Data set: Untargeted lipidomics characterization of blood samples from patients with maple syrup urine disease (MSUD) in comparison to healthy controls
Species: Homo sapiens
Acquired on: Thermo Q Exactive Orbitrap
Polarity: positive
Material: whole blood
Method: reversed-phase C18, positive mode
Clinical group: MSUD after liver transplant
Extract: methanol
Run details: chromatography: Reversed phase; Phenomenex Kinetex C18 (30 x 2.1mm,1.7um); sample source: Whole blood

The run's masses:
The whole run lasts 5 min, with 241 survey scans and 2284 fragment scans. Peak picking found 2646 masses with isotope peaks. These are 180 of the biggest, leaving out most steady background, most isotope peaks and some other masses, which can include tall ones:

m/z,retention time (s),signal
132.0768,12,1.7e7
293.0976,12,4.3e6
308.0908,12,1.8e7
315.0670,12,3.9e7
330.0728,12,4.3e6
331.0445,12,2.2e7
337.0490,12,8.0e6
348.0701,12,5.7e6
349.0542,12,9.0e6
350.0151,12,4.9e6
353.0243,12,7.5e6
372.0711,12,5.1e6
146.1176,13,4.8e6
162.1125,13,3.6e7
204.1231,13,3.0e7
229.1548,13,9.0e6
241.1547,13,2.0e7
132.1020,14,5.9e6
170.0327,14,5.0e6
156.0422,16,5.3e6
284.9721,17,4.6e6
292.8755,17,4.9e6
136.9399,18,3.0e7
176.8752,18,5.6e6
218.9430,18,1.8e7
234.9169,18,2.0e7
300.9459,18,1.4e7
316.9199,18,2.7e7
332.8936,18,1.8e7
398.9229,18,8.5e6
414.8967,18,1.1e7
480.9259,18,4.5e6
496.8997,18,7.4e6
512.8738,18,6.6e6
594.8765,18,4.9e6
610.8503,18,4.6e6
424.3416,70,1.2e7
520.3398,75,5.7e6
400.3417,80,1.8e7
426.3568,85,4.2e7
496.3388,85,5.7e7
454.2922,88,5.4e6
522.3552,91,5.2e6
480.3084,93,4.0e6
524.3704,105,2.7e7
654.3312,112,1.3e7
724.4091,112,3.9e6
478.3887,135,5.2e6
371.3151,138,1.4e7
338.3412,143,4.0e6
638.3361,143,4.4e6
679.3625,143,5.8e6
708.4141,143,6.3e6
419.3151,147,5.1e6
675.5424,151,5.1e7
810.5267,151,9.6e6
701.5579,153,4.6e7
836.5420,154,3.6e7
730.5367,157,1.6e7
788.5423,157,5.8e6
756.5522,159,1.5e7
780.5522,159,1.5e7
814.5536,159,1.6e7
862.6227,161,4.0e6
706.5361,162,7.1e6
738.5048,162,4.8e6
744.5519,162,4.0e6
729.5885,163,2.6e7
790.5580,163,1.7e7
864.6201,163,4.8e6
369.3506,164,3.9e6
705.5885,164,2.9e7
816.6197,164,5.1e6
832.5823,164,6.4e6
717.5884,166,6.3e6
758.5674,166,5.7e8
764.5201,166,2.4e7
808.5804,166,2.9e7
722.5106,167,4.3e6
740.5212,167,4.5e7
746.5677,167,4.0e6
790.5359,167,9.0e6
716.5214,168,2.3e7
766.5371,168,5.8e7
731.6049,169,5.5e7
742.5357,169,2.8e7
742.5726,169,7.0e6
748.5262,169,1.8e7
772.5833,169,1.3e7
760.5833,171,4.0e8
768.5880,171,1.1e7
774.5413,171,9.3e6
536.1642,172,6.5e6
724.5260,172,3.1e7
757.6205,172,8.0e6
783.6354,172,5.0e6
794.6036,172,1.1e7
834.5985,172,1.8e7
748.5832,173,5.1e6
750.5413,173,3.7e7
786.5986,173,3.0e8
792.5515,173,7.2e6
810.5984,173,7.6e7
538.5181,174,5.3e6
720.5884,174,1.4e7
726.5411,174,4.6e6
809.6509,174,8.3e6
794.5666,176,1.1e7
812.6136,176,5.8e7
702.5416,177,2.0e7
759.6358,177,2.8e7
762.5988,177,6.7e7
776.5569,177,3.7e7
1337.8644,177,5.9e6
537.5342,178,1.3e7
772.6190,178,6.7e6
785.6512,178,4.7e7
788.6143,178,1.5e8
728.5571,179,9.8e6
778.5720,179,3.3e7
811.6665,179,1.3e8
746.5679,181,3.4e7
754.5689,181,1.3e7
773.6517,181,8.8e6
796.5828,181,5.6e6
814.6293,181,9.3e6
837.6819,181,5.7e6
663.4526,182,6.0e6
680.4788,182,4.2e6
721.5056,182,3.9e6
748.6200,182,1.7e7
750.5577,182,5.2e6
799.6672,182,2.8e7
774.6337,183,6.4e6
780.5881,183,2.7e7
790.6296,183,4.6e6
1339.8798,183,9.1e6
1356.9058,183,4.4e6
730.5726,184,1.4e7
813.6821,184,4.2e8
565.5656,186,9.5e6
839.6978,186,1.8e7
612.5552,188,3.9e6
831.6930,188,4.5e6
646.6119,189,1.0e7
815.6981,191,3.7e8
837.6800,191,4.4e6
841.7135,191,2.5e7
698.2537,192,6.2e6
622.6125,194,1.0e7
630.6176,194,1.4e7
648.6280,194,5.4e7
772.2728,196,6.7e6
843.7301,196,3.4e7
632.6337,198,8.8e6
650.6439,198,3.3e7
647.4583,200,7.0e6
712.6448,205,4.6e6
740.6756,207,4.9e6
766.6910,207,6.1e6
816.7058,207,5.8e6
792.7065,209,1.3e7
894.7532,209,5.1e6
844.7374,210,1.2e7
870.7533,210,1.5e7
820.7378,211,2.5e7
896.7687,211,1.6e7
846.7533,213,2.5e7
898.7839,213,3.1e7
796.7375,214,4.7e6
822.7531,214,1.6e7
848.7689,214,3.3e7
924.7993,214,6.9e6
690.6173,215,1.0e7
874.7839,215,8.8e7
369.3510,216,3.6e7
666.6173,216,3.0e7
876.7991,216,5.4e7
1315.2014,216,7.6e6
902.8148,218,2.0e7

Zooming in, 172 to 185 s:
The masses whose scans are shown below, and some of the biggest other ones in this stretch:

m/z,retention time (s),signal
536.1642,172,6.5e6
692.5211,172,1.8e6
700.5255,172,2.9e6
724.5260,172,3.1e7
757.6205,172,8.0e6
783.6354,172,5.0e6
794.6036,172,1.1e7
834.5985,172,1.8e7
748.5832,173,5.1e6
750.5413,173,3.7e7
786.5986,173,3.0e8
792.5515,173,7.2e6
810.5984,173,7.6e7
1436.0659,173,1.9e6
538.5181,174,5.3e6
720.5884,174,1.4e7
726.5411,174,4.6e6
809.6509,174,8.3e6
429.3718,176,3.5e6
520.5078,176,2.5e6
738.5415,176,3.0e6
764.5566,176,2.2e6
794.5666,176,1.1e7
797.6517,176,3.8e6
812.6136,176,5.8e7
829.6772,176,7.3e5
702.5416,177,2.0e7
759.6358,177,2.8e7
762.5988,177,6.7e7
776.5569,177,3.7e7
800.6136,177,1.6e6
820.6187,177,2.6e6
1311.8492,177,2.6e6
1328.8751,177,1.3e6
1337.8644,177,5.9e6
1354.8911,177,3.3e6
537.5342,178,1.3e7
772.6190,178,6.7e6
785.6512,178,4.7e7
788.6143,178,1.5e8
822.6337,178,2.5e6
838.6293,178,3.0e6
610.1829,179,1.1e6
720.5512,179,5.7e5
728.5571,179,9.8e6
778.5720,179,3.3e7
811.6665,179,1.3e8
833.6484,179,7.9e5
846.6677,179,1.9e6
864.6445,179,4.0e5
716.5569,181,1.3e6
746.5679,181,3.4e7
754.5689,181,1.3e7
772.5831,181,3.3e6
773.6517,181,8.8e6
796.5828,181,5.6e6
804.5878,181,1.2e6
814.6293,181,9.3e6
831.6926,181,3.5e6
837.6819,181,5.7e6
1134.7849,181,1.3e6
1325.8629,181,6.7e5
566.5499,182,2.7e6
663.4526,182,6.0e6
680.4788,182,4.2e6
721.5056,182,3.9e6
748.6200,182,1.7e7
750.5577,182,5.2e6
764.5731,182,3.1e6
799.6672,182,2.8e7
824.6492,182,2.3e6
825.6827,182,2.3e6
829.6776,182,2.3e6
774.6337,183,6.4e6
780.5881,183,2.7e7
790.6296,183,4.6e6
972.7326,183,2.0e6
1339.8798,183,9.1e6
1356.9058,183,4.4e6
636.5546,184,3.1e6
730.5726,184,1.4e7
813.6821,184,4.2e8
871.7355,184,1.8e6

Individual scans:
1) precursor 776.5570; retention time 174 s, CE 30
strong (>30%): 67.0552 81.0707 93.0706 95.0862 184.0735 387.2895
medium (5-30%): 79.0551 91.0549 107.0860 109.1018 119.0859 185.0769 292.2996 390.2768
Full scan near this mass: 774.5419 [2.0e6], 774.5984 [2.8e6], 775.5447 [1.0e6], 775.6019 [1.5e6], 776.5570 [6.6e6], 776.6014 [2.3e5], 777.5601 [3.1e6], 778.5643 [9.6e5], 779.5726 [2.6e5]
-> Ion formula C45H79NO7P+; adduct and structure open. Likely class: Glycerophospholipids.
Peak formulas, by exact mass: m/z 390.2768 C20H41NO4P+; m/z 387.2895 C25H39O3+; m/z 184.0735 C5H15NO4P+; m/z 119.0859 C9H11+; m/z 109.1018 C8H13+; m/z 107.0860 C8H11+; m/z 95.0862 C7H11+; m/z 93.0706 C7H9+; m/z 91.0549 C7H7+; m/z 81.0707 C6H9+; m/z 79.0551 C6H7+; m/z 67.0552 C5H7+

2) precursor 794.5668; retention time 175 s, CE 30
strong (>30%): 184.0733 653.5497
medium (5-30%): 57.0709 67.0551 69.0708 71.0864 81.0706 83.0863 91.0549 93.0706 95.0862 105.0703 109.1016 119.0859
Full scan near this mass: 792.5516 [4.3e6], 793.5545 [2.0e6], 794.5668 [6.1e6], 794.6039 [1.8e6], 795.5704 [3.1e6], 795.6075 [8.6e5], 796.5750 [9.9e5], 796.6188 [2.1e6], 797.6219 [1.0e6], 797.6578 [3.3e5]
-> Ion formula C45H81NO8P+; adduct and structure open. Likely class: Glycerophospholipids.
Peak formulas, by exact mass: m/z 184.0733 C5H15NO4P+; m/z 119.0859 C9H11+; m/z 109.1016 C8H13+; m/z 105.0703 C8H9+; m/z 95.0862 C7H11+; m/z 93.0706 C7H9+; m/z 91.0549 C7H7+; m/z 83.0863 C6H11+; m/z 81.0706 C6H9+; m/z 71.0864 C5H11+; m/z 69.0708 C5H9+; m/z 67.0551 C5H7+; m/z 57.0709 C4H9+

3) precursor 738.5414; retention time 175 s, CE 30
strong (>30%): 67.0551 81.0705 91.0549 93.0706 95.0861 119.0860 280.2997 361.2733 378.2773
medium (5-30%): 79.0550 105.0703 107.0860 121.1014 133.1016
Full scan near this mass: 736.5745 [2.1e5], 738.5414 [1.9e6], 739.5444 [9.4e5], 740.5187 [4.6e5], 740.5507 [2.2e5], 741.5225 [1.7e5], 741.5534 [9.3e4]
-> Tentative composition C42H77NO7P+. Likely class: Glycerophospholipids.
Peak formulas, by exact mass: m/z 378.2773 C19H41NO4P+; m/z 280.2997 C19H38N+; m/z 133.1016 C10H13+; m/z 121.1014 C9H13+; m/z 119.0860 C9H11+; m/z 107.0860 C8H11+; m/z 105.0703 C8H9+; m/z 95.0861 C7H11+; m/z 93.0706 C7H9+; m/z 91.0549 C7H7+; m/z 81.0705 C6H9+; m/z 79.0550 C6H7+; m/z 67.0551 C5H7+

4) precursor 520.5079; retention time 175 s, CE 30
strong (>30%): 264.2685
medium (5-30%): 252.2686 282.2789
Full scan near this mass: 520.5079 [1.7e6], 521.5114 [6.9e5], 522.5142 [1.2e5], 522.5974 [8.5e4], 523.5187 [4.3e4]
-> [M+H-H2O]+ of Cer 18:1;O2/16:0, C34H67NO3 (rule-based lipid annotation).
Peak formulas, by exact mass: m/z 264.2685 C18H34N+; m/z 252.2686 C17H34N+

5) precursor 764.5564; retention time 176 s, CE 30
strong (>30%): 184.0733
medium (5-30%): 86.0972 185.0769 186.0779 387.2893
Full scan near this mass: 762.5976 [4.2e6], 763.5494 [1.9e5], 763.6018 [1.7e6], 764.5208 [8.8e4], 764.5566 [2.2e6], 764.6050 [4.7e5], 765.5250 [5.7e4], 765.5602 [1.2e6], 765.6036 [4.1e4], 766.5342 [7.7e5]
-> ether phosphatidylcholine; PC O-36:6; C44H78NO7P; [M+H]+.
Peak formulas, by exact mass: m/z 387.2893 C25H39O3+; m/z 184.0733 C5H15NO4P+; m/z 86.0972 C5H12N+

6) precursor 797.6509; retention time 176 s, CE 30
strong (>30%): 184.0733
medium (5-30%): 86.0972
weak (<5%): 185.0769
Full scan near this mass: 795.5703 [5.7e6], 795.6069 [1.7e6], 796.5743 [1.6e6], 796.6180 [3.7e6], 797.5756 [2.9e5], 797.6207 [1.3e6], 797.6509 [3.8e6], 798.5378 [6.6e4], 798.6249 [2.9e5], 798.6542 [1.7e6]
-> Ion formula C46H90N2O6P+; adduct and structure open. Likely class: Sphingolipids.
Peak formulas, by exact mass: m/z 184.0733 C5H15NO4P+; m/z 86.0972 C5H12N+

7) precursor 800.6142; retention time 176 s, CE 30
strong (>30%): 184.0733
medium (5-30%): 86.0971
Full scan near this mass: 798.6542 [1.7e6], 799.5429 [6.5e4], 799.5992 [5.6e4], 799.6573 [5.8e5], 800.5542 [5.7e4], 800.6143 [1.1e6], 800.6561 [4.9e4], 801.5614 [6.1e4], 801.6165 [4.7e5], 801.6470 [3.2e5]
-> Ion formula C45H87NO8P+; adduct and structure open. Likely class: Glycerophospholipids.
Peak formulas, by exact mass: m/z 184.0733 C5H15NO4P+; m/z 86.0971 C5H12N+

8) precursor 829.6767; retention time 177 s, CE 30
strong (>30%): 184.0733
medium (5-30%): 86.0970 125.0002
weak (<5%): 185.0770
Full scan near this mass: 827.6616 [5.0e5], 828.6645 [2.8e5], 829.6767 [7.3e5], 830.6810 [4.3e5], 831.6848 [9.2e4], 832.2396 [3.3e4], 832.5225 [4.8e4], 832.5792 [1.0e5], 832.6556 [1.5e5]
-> Tentative composition C47H94N2O7P+.
Peak formulas, by exact mass: m/z 184.0733 C5H15NO4P+; m/z 125.0002 C2H6O4P+; m/z 86.0970 C5H12N+

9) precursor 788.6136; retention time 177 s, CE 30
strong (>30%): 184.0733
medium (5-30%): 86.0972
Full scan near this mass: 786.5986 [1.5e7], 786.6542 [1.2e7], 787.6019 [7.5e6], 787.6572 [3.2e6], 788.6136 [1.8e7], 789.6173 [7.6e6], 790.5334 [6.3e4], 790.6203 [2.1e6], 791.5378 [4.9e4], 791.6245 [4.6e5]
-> Lipid PC 36:1 (C44H86NO8P, [M+H]+); chains and positions are not fixed.
Peak formulas, by exact mass: m/z 184.0733 C5H15NO4P+; m/z 86.0972 C5H12N+

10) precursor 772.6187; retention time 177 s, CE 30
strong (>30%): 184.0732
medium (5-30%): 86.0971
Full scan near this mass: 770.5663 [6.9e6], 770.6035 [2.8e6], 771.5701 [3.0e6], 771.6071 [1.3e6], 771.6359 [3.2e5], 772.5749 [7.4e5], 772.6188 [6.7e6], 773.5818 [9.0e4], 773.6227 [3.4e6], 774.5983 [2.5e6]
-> Level 3: PC O-36:2 | C44H86NO7P | [M+H]+.
Peak formulas, by exact mass: m/z 184.0732 C5H15NO4P+; m/z 86.0971 C5H12N+

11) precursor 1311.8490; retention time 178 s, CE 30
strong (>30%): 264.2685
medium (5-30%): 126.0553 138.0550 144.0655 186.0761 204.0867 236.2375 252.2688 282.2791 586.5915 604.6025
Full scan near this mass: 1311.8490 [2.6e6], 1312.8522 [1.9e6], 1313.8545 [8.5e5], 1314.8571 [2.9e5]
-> [M+H]+ of C66H122N2O23; a weak lead is GA1 d18:1/22:0, CCCCCCCCCCCCCC=CC(O)C(COC1OC(CO)C(OC2OC(CO)C(OC3OC(CO)C(O)C(OC4OC(CO)C(O)C(O)C4O)C3NC(C)=O)C(O)C2O)C(O)C1O)NC(=O)CCCCCCCCCCCCCCCCCCCCC or something close to it. Likely class: Sphingolipids.
Peak formulas, by exact mass: m/z 282.2791 C18H36NO+; m/z 264.2685 C18H34N+; m/z 252.2688 C17H34N+; m/z 236.2375 C16H30N+; m/z 204.0867 C8H14NO5+; m/z 186.0761 C8H12NO4+; m/z 144.0655 C6H10NO3+; m/z 138.0550 C7H8NO2+; m/z 126.0553 C6H8NO2+

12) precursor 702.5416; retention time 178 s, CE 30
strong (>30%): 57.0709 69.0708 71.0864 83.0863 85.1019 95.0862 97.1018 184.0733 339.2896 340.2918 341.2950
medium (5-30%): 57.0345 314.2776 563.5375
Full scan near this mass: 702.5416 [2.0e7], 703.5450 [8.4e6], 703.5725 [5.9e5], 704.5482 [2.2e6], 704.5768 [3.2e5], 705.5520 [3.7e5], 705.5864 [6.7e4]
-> Tentative composition C39H77NO7P+. Likely class: Glycerophospholipids.
Peak formulas, by exact mass: m/z 339.2896 C21H39O3+; m/z 184.0733 C5H15NO4P+; m/z 97.1018 C7H13+; m/z 95.0862 C7H11+; m/z 85.1019 C6H13+; m/z 83.0863 C6H11+; m/z 71.0864 C5H11+; m/z 69.0708 C5H9+; m/z 57.0709 C4H9+; m/z 57.0345 C3H5O+

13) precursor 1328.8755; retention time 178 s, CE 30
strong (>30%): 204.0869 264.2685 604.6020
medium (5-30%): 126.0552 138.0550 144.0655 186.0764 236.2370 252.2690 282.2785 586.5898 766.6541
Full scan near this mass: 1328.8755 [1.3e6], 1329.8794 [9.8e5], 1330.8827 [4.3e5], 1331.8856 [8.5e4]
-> Elutes with scan 11, and the two masses fit one molecule, C66H122N2O23, as [M+H]+ there and [M+NH4]+ here. Without that clue: [M+NH4]+ of C66H122N2O23; a weak lead is CCCCCCCCCCCCCC=CC(O)C(COC1OC(CO)C(OC2OC(CO)C(O)C(OC3OC(CO)C(O)C(OC4OC(CO)C(O)C(O)C4O)C3NC(C)=O)C2O)C(O)C1O)NC(=O)CCCCCCCCCCCCCCCCCCCCC or something close to it.
Peak formulas, by exact mass: m/z 264.2685 C18H34N+; m/z 252.2690 C17H34N+; m/z 204.0869 C8H14NO5+; m/z 186.0764 C8H12NO4+; m/z 144.0655 C6H10NO3+; m/z 138.0550 C7H8NO2+; m/z 126.0552 C6H8NO2+

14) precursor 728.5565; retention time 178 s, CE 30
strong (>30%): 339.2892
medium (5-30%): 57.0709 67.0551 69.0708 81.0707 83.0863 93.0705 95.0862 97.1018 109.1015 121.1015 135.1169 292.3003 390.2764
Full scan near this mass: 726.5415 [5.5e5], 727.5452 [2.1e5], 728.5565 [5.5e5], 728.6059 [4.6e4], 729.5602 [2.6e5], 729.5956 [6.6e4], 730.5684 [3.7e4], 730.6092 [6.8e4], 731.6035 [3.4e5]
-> Ion formula C41H79NO7P+; adduct and structure open. Likely class: Glycerophospholipids.
Peak formulas, by exact mass: m/z 390.2764 C24H38O4+•; m/z 339.2892 C21H39O3+; m/z 292.3003 C20H38N+; m/z 135.1169 C10H15+; m/z 121.1015 C9H13+; m/z 109.1015 C8H13+; m/z 97.1018 C7H13+; m/z 95.0862 C7H11+; m/z 93.0705 C7H9+; m/z 83.0863 C6H11+; m/z 81.0707 C6H9+; m/z 69.0708 C5H9+; m/z 67.0551 C5H7+; m/z 57.0709 C4H9+

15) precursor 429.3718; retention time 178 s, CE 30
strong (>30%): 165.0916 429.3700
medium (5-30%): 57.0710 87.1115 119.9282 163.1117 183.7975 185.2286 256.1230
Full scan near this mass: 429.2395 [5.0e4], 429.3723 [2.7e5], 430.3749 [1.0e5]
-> Tentative composition C29H49O2+.
Peak formulas, by exact mass: m/z 429.3700 C29H49O2+ (precursor); m/z 165.0916 C10H13O2+; m/z 163.1117 C11H15O+; m/z 57.0710 C4H9+

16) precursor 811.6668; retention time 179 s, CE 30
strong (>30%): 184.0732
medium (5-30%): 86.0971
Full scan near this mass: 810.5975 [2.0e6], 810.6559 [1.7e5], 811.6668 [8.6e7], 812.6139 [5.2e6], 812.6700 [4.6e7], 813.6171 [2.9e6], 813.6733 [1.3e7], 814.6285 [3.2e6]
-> Fragments are those of a sphingomyelin. Mass fits SM 42:3;O2, C47H91N2O6P, as [M+H]+.
Peak formulas, by exact mass: m/z 184.0732 C5H15NO4P+; m/z 86.0971 C5H12N+

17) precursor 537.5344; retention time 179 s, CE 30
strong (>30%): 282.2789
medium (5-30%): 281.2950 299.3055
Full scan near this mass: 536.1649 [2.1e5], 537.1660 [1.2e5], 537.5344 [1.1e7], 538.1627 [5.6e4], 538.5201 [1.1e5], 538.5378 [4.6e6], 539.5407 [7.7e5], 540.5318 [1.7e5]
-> Ion formula C34H69N2O2+; adduct and structure open.

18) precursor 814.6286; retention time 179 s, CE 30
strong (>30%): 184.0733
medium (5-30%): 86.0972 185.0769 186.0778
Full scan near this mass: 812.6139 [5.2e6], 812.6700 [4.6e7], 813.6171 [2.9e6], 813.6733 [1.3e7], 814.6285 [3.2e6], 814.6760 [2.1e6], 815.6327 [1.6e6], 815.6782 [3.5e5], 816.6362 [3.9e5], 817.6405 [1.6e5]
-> phosphatidylcholine; PC 38:2; C46H88NO8P; [M+H]+.
Peak formulas, by exact mass: m/z 184.0733 C5H15NO4P+; m/z 86.0972 C5H12N+

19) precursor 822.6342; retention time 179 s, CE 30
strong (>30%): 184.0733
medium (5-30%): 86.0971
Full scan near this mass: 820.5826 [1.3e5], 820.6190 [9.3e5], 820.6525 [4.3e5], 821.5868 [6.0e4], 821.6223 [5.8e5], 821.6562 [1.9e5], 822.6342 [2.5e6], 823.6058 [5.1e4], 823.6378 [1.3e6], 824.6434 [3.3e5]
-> Lipid: PC O-40:5 (C48H88NO7P, [M+H]+).
Peak formulas, by exact mass: m/z 184.0733 C5H15NO4P+; m/z 86.0971 C5H12N+

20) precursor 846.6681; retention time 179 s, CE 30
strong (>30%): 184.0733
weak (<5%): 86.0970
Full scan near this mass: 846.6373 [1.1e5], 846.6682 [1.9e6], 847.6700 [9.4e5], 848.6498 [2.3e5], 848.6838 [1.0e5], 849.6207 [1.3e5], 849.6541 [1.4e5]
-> Tentative composition C49H94NNaO6P+. Another ion of the same compound would help confirm this.
Peak formulas, by exact mass: m/z 86.0970 C5H12N+

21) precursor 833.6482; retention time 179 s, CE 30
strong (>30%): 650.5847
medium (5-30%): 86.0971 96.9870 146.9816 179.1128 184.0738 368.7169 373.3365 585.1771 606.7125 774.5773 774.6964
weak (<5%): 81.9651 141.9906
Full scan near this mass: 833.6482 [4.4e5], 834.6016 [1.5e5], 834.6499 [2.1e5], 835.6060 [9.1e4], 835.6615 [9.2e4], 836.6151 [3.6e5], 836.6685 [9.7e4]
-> Appears at about the same time as scan 16, and together they fit one molecule, C47H91N2O6P, as [M+H]+ there and [M+Na]+ here. That would make the ion C47H91N2NaO6P+.

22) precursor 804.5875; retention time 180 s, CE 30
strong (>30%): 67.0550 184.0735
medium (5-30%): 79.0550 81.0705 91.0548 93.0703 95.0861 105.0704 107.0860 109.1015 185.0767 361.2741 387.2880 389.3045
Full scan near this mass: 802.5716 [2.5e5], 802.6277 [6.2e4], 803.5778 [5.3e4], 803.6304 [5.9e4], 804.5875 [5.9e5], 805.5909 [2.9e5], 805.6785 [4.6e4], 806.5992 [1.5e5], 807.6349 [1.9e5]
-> Tentative composition C47H83NO7P+. Likely class: Glycerophospholipids.
Peak formulas, by exact mass: m/z 361.2741 C23H37O3+; m/z 184.0735 C5H15NO4P+; m/z 109.1015 C8H13+; m/z 107.0860 C8H11+; m/z 105.0704 C8H9+; m/z 95.0861 C7H11+; m/z 93.0703 C7H9+; m/z 91.0548 C7H7+; m/z 81.0705 C6H9+; m/z 79.0550 C6H7+; m/z 67.0550 C5H7+

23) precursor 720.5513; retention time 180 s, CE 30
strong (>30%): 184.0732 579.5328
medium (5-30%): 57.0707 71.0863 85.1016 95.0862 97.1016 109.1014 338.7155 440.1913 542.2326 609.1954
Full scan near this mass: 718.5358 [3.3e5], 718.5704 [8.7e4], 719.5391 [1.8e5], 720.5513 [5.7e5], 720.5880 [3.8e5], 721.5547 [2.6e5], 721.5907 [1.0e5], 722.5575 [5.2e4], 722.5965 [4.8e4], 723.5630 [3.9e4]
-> Ion formula C39H79NO8P+; adduct and structure open. Likely class: Glycerophospholipids.
Peak formulas, by exact mass: m/z 184.0732 C5H15NO4P+; m/z 109.1014 C8H13+; m/z 97.1016 C7H13+; m/z 95.0862 C7H11+; m/z 85.1016 C6H13+; m/z 71.0863 C5H11+; m/z 57.0707 C4H9+

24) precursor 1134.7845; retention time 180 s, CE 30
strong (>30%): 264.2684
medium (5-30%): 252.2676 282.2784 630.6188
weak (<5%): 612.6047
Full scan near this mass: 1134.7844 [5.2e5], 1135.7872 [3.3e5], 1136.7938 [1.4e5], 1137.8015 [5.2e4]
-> Ion formula C60H112NO18+; adduct and structure open.

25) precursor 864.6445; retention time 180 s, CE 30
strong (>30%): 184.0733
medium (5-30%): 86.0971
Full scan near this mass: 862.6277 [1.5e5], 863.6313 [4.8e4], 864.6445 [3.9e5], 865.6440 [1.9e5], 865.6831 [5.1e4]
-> Fragments are those of a phosphatidylcholine. Mass fits PC 42:5, C50H90NO8P, as [M+H]+.
Peak formulas, by exact mass: m/z 184.0733 C5H15NO4P+; m/z 86.0971 C5H12N+

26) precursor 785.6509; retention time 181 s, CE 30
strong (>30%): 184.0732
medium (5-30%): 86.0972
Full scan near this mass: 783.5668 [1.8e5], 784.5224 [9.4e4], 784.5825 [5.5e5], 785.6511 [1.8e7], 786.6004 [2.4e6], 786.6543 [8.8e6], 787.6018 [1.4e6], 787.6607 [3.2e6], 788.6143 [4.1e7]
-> Level 3: SM 40:2;O2 | C45H89N2O6P | [M+H]+.
Peak formulas, by exact mass: m/z 184.0732 C5H15NO4P+; m/z 86.0972 C5H12N+

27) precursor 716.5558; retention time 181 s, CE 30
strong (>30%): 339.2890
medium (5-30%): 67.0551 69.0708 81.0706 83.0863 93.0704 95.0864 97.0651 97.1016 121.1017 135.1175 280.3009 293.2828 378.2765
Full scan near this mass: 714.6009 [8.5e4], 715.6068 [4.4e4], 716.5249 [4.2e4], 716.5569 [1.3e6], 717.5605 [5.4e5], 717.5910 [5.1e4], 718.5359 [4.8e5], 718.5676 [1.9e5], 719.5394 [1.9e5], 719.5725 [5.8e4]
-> Tentative composition C40H79NO7P+. Likely class: Glycerophospholipids. A better scan would help confirm this.
Peak formulas, by exact mass: m/z 378.2765 C19H41NO4P+; m/z 280.3009 C19H38N+; m/z 135.1175 C10H15+; m/z 121.1017 C9H13+; m/z 97.1016 C7H13+; m/z 97.0651 C6H9O+; m/z 95.0864 C7H11+; m/z 93.0704 C7H9+; m/z 83.0863 C6H11+; m/z 81.0706 C6H9+; m/z 69.0708 C5H9+; m/z 67.0551 C5H7+

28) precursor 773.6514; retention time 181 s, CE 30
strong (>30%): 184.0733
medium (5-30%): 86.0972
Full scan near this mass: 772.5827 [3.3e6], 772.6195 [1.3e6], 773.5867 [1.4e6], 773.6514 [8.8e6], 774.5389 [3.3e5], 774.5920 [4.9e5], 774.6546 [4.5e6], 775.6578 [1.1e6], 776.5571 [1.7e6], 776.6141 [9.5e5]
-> Lipid: SM 39:1;O2 (C44H89N2O6P, [M+H]+).
Peak formulas, by exact mass: m/z 184.0733 C5H15NO4P+; m/z 86.0972 C5H12N+

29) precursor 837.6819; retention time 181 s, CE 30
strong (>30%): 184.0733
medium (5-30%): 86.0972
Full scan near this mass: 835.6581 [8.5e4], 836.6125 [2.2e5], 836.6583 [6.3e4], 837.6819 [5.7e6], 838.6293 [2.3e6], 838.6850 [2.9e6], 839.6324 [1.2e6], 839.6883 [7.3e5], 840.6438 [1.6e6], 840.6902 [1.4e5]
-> Likely formula C49H93N2O6P ([M+H]+, ion C49H94N2O6P+).
Peak formulas, by exact mass: m/z 184.0733 C5H15NO4P+; m/z 86.0972 C5H12N+

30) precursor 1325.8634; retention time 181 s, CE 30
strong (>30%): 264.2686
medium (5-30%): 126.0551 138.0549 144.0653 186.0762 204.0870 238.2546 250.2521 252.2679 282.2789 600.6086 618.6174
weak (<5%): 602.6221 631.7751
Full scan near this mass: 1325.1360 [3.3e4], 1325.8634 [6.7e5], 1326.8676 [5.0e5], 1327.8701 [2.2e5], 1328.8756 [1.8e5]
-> Likely formula C67H124N2O23 ([M+H]+, ion C67H125N2O23+).
Possible structures for C67H124N2O23 [M+H]+ (probability): 0.18 Gb4Cer d18:1/23:0, CCCCCCCCCCCCCC=CC(O)C(COC1OC(CO)C(OC2OC(CO)C(OC3OC(CO)C(O)C(OC4OC(CO)C(O)C(O)C4NC(C)=O)C3O)C(O)C2O)C(O)C1O)NC(=O)CCCCCCCCCCCCCCCCCCCCCC; 0.15 iGb4Cer d18:1/23:0, CCCCCCCCCCCCCC=CC(O)C(COC1OC(CO)C(OC2OC(CO)C(O)C(OC3OC(CO)C(O)C(OC4OC(CO)C(O)C(O)C4NC(C)=O)C3O)C2O)C(O)C1O)NC(=O)CCCCCCCCCCCCCCCCCCCCCC; 0.04 GA1 d18:1/23:0, CCCCCCCCCCCCCC=CC(O)C(COC1OC(CO)C(OC2OC(CO)C(OC3OC(CO)C(O)C(OC4OC(CO)C(O)C(O)C4O)C3NC(C)=O)C(O)C2O)C(O)C1O)NC(=O)CCCCCCCCCCCCCCCCCCCCCC; 0.63 other
Peak formulas, by exact mass: m/z 264.2686 C18H34N+; m/z 238.2546 C16H32N+; m/z 204.0870 C8H14NO5+; m/z 186.0762 C8H12NO4+; m/z 144.0653 C6H10NO3+; m/z 138.0549 C7H8NO2+; m/z 126.0551 C6H8NO2+

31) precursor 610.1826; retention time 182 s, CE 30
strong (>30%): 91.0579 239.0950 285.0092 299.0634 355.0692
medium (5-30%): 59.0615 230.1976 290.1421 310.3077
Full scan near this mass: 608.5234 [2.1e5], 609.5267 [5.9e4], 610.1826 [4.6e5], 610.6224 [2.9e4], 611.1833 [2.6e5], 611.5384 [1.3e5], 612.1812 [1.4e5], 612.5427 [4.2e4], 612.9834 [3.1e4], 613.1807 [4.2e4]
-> Reads as siloxane background ion.

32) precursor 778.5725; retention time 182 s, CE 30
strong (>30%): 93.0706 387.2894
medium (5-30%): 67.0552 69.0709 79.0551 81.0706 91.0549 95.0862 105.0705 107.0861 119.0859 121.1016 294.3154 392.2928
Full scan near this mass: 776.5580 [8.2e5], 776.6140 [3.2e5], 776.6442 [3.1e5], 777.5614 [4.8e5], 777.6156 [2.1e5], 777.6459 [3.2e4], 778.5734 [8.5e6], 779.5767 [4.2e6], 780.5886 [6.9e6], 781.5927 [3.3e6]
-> Probably PE O-38:3, C43H82NO7P, as [M+Na]+. Another ion of the same compound would help confirm this.
Peak formulas, by exact mass: m/z 294.3154 C20H40N+; m/z 121.1016 C9H13+; m/z 119.0859 C9H11+; m/z 107.0861 C8H11+; m/z 105.0705 C8H9+; m/z 95.0862 C7H11+; m/z 93.0706 C7H9+; m/z 91.0549 C7H7+; m/z 81.0706 C6H9+; m/z 79.0551 C6H7+; m/z 69.0709 C5H9+; m/z 67.0552 C5H7+

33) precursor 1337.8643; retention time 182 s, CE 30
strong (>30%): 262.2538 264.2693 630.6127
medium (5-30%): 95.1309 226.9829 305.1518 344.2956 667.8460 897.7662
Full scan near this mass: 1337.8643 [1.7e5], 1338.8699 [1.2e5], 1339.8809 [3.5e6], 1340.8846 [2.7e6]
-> Likely formula C68H124N2O23 ([M+H]+, ion C68H125N2O23+).
Peak formulas, by exact mass: m/z 344.2956 C23H38NO+; m/z 305.1518 C16H21N2O4+; m/z 264.2693 C18H34N+; m/z 262.2538 C18H32N+

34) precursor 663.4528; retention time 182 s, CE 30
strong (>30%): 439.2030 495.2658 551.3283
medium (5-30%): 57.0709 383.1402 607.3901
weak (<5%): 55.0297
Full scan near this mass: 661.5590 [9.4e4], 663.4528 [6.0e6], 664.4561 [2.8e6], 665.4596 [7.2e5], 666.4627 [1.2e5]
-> Neutral formula C42H63O4P ([M+H]+); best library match Tris(2,4-di-tert-butylphenyl)phosphate, SMILES CC(C)(C)c1ccc(OP(=O)(Oc2ccc(C(C)(C)C)cc2C(C)(C)C)Oc2ccc(C(C)(C)C)cc2C(C)(C)C)c(C(C)(C)C)c1. Compound class: Organic acids and derivatives > Organic phosphoric acids and derivatives.
Peak formulas, by exact mass: m/z 551.3283 C34H48O4P+; m/z 495.2658 C30H40O4P+; m/z 439.2030 C26H32O4P+

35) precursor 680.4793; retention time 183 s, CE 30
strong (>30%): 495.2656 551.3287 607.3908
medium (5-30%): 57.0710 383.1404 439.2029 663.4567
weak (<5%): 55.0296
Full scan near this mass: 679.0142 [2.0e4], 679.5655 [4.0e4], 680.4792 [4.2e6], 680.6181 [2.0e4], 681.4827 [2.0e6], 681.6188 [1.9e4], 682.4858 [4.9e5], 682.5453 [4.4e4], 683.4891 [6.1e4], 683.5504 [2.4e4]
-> Appears at about the same time as scan 34, and together they fit one molecule, C42H63O4P, as [M+H]+ there and [M+NH4]+ here. Likely Tris(2,4-di-tert-butylphenyl)phosphate, CC(C)(C)c1ccc(OP(=O)(Oc2ccc(C(C)(C)C)cc2C(C)(C)C)Oc2ccc(C(C)(C)C)cc2C(C)(C)C)c(C(C)(C)C)c1 (C42H63O4P, [M+NH4]+). Likely class: Organic phosphoric acids and derivatives.
Possible structures for C42H63O4P [M+NH4]+ (probability): 0.84 Tris(2,4-di-tert-butylphenyl)phosphate, CC(C)(C)c1ccc(OP(=O)(Oc2ccc(C(C)(C)C)cc2C(C)(C)C)Oc2ccc(C(C)(C)C)cc2C(C)(C)C)c(C(C)(C)C)c1; 0.16 other
Peak formulas, by exact mass: m/z 663.4567 C42H64O4P+; m/z 607.3908 C38H56O4P+; m/z 551.3287 C34H48O4P+; m/z 495.2656 C30H40O4P+; m/z 383.1404 C22H24O4P+; m/z 57.0710 C4H9+ from *C(C)(C)C

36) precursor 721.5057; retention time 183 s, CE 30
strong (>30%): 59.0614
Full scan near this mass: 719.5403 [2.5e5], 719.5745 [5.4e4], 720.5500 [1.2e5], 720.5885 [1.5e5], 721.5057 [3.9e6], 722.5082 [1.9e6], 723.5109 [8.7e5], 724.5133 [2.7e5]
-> Tentative composition C44H70N2O4P+. Another ion of the same compound would help confirm this.
Peak formulas, by exact mass: m/z 59.0614 C2H7N2+

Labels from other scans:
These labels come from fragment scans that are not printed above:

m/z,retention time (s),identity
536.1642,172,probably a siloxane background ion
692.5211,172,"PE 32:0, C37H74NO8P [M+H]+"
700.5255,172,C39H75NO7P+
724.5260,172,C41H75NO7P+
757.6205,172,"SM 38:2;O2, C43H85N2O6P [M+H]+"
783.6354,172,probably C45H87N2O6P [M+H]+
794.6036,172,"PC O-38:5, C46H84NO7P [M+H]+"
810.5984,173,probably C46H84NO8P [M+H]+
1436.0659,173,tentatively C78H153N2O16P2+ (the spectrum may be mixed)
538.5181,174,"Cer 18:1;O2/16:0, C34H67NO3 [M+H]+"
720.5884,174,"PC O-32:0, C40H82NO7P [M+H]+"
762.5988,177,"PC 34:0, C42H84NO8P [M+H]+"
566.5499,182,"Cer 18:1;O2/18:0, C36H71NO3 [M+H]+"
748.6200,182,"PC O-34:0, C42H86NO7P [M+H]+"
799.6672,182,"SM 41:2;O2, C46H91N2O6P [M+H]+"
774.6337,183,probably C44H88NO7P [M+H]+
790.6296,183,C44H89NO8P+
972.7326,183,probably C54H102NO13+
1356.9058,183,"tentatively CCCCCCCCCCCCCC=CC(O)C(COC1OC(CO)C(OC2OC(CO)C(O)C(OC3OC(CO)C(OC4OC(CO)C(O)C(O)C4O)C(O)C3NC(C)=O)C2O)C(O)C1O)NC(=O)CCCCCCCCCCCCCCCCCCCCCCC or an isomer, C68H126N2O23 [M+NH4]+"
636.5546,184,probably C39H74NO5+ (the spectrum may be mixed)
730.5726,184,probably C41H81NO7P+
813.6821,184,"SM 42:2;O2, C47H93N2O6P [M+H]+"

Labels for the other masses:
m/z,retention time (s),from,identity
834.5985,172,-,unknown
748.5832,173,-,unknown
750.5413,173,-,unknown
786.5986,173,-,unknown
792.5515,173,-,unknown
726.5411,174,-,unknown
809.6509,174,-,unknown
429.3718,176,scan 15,tentatively C29H49O2+
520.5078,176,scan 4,"Cer 18:1;O2/16:0, C34H67NO3 [M+H-H2O]+"
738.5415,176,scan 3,tentatively C42H77NO7P+
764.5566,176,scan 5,"PC O-36:6, C44H78NO7P [M+H]+"
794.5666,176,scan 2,C45H81NO8P+
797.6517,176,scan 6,C46H90N2O6P+
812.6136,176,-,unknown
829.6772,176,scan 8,tentatively C47H94N2O7P+
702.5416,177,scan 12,tentatively C39H77NO7P+
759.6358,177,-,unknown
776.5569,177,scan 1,C45H79NO7P+
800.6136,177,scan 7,C45H87NO8P+
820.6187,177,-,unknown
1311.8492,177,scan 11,"tentatively GA1 d18:1/22:0 or an isomer, C66H122N2O23 [M+H]+"
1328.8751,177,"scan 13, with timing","tentatively CCCCCCCCCCCCCC=CC(O)C(COC1OC(CO)C(OC2OC(CO)C(O)C(OC3OC(CO)C(O)C(OC4OC(CO)C(O)C(O)C4O)C3NC(C)=O)C2O)C(O)C1O)NC(=O)CCCCCCCCCCCCCCCCCCCCC or an isomer, C66H122N2O23 [M+NH4]+, though it may just be [M+NH4]+ of the molecule that gives 1311.8492 (tentatively GA1 d18:1/22:0 or an isomer)"
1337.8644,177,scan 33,probably C68H124N2O23 [M+H]+
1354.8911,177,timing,probably [M+NH4]+ of the molecule that gives 1337.8644 (C68H124N2O23)
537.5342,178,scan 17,probably C34H69N2O2+
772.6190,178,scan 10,"PC O-36:2, C44H86NO7P [M+H]+"
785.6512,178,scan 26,"SM 40:2;O2, C45H89N2O6P [M+H]+"
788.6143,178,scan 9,"PC 36:1, C44H86NO8P [M+H]+"
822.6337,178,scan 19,"PC O-40:5, C48H88NO7P [M+H]+"
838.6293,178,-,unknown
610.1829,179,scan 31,probably a siloxane background ion
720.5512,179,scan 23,C39H79NO8P+
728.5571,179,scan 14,C41H79NO7P+
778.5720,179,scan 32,"likely PE O-38:3, C43H82NO7P [M+Na]+"
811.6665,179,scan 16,"SM 42:3;O2, C47H91N2O6P [M+H]+"
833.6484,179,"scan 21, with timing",probably [M+Na]+ of the molecule that gives 811.6665 (SM 42:3;O2)
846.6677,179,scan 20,tentatively C49H94NNaO6P+
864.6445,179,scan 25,"PC 42:5, C50H90NO8P [M+H]+"
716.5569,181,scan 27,tentatively C40H79NO7P+
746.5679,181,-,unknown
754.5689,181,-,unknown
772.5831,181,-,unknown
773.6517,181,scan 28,"SM 39:1;O2, C44H89N2O6P [M+H]+"
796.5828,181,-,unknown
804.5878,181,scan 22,tentatively C47H83NO7P+
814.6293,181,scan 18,"PC 38:2, C46H88NO8P [M+H]+"
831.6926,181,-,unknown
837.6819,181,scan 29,probably C49H93N2O6P [M+H]+
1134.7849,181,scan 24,probably C60H112NO18+
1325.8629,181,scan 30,probably C67H124N2O23 [M+H]+
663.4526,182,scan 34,"putatively Tris(2,4-di-tert-butylphenyl)phosphate, C42H63O4P [M+H]+, usually a lab contaminant"
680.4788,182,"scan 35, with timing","probably [M+NH4]+ of the molecule that gives 663.4526 (putatively Tris(2,4-di-tert-butylphenyl)phosphate), usually a lab contaminant"
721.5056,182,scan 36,tentatively C44H70N2O4P+
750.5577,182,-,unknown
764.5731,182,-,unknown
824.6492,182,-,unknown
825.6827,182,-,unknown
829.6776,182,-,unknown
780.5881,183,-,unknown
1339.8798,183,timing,probably [M+H]+ of the molecule that gives 1356.9058 (C68H126N2O23)
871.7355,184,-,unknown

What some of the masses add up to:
- At 177 s, 2 masses probably come from one molecule, C68H124N2O23: 1337.8644 [M+H]+ and 1354.8911 [M+NH4]+.
- At 179 s, 2 masses probably come from one molecule, SM 42:3;O2 (C47H91N2O6P): 811.6665 [M+H]+ and 833.6484 [M+Na]+.
- At 182 s, 2 masses probably come from one molecule, putatively Tris(2,4-di-tert-butylphenyl)phosphate (C42H63O4P), usually a lab contaminant: 663.4526 [M+H]+ and 680.4788 [M+NH4]+.
- At 183 s, 2 masses probably come from one molecule, tentatively CCCCCCCCCCCCCC=CC(O)C(COC1OC(CO)C(OC2OC(CO)C(O)C(OC3OC(CO)C(OC4OC(CO)C(O)C(O)C4O)C(O)C3NC(C)=O)C2O)C(O)C1O)NC(=O)CCCCCCCCCCCCCCCCCCCCCCC or an isomer (C68H126N2O23): 1356.9058 [M+NH4]+ and 1339.8798 [M+H]+.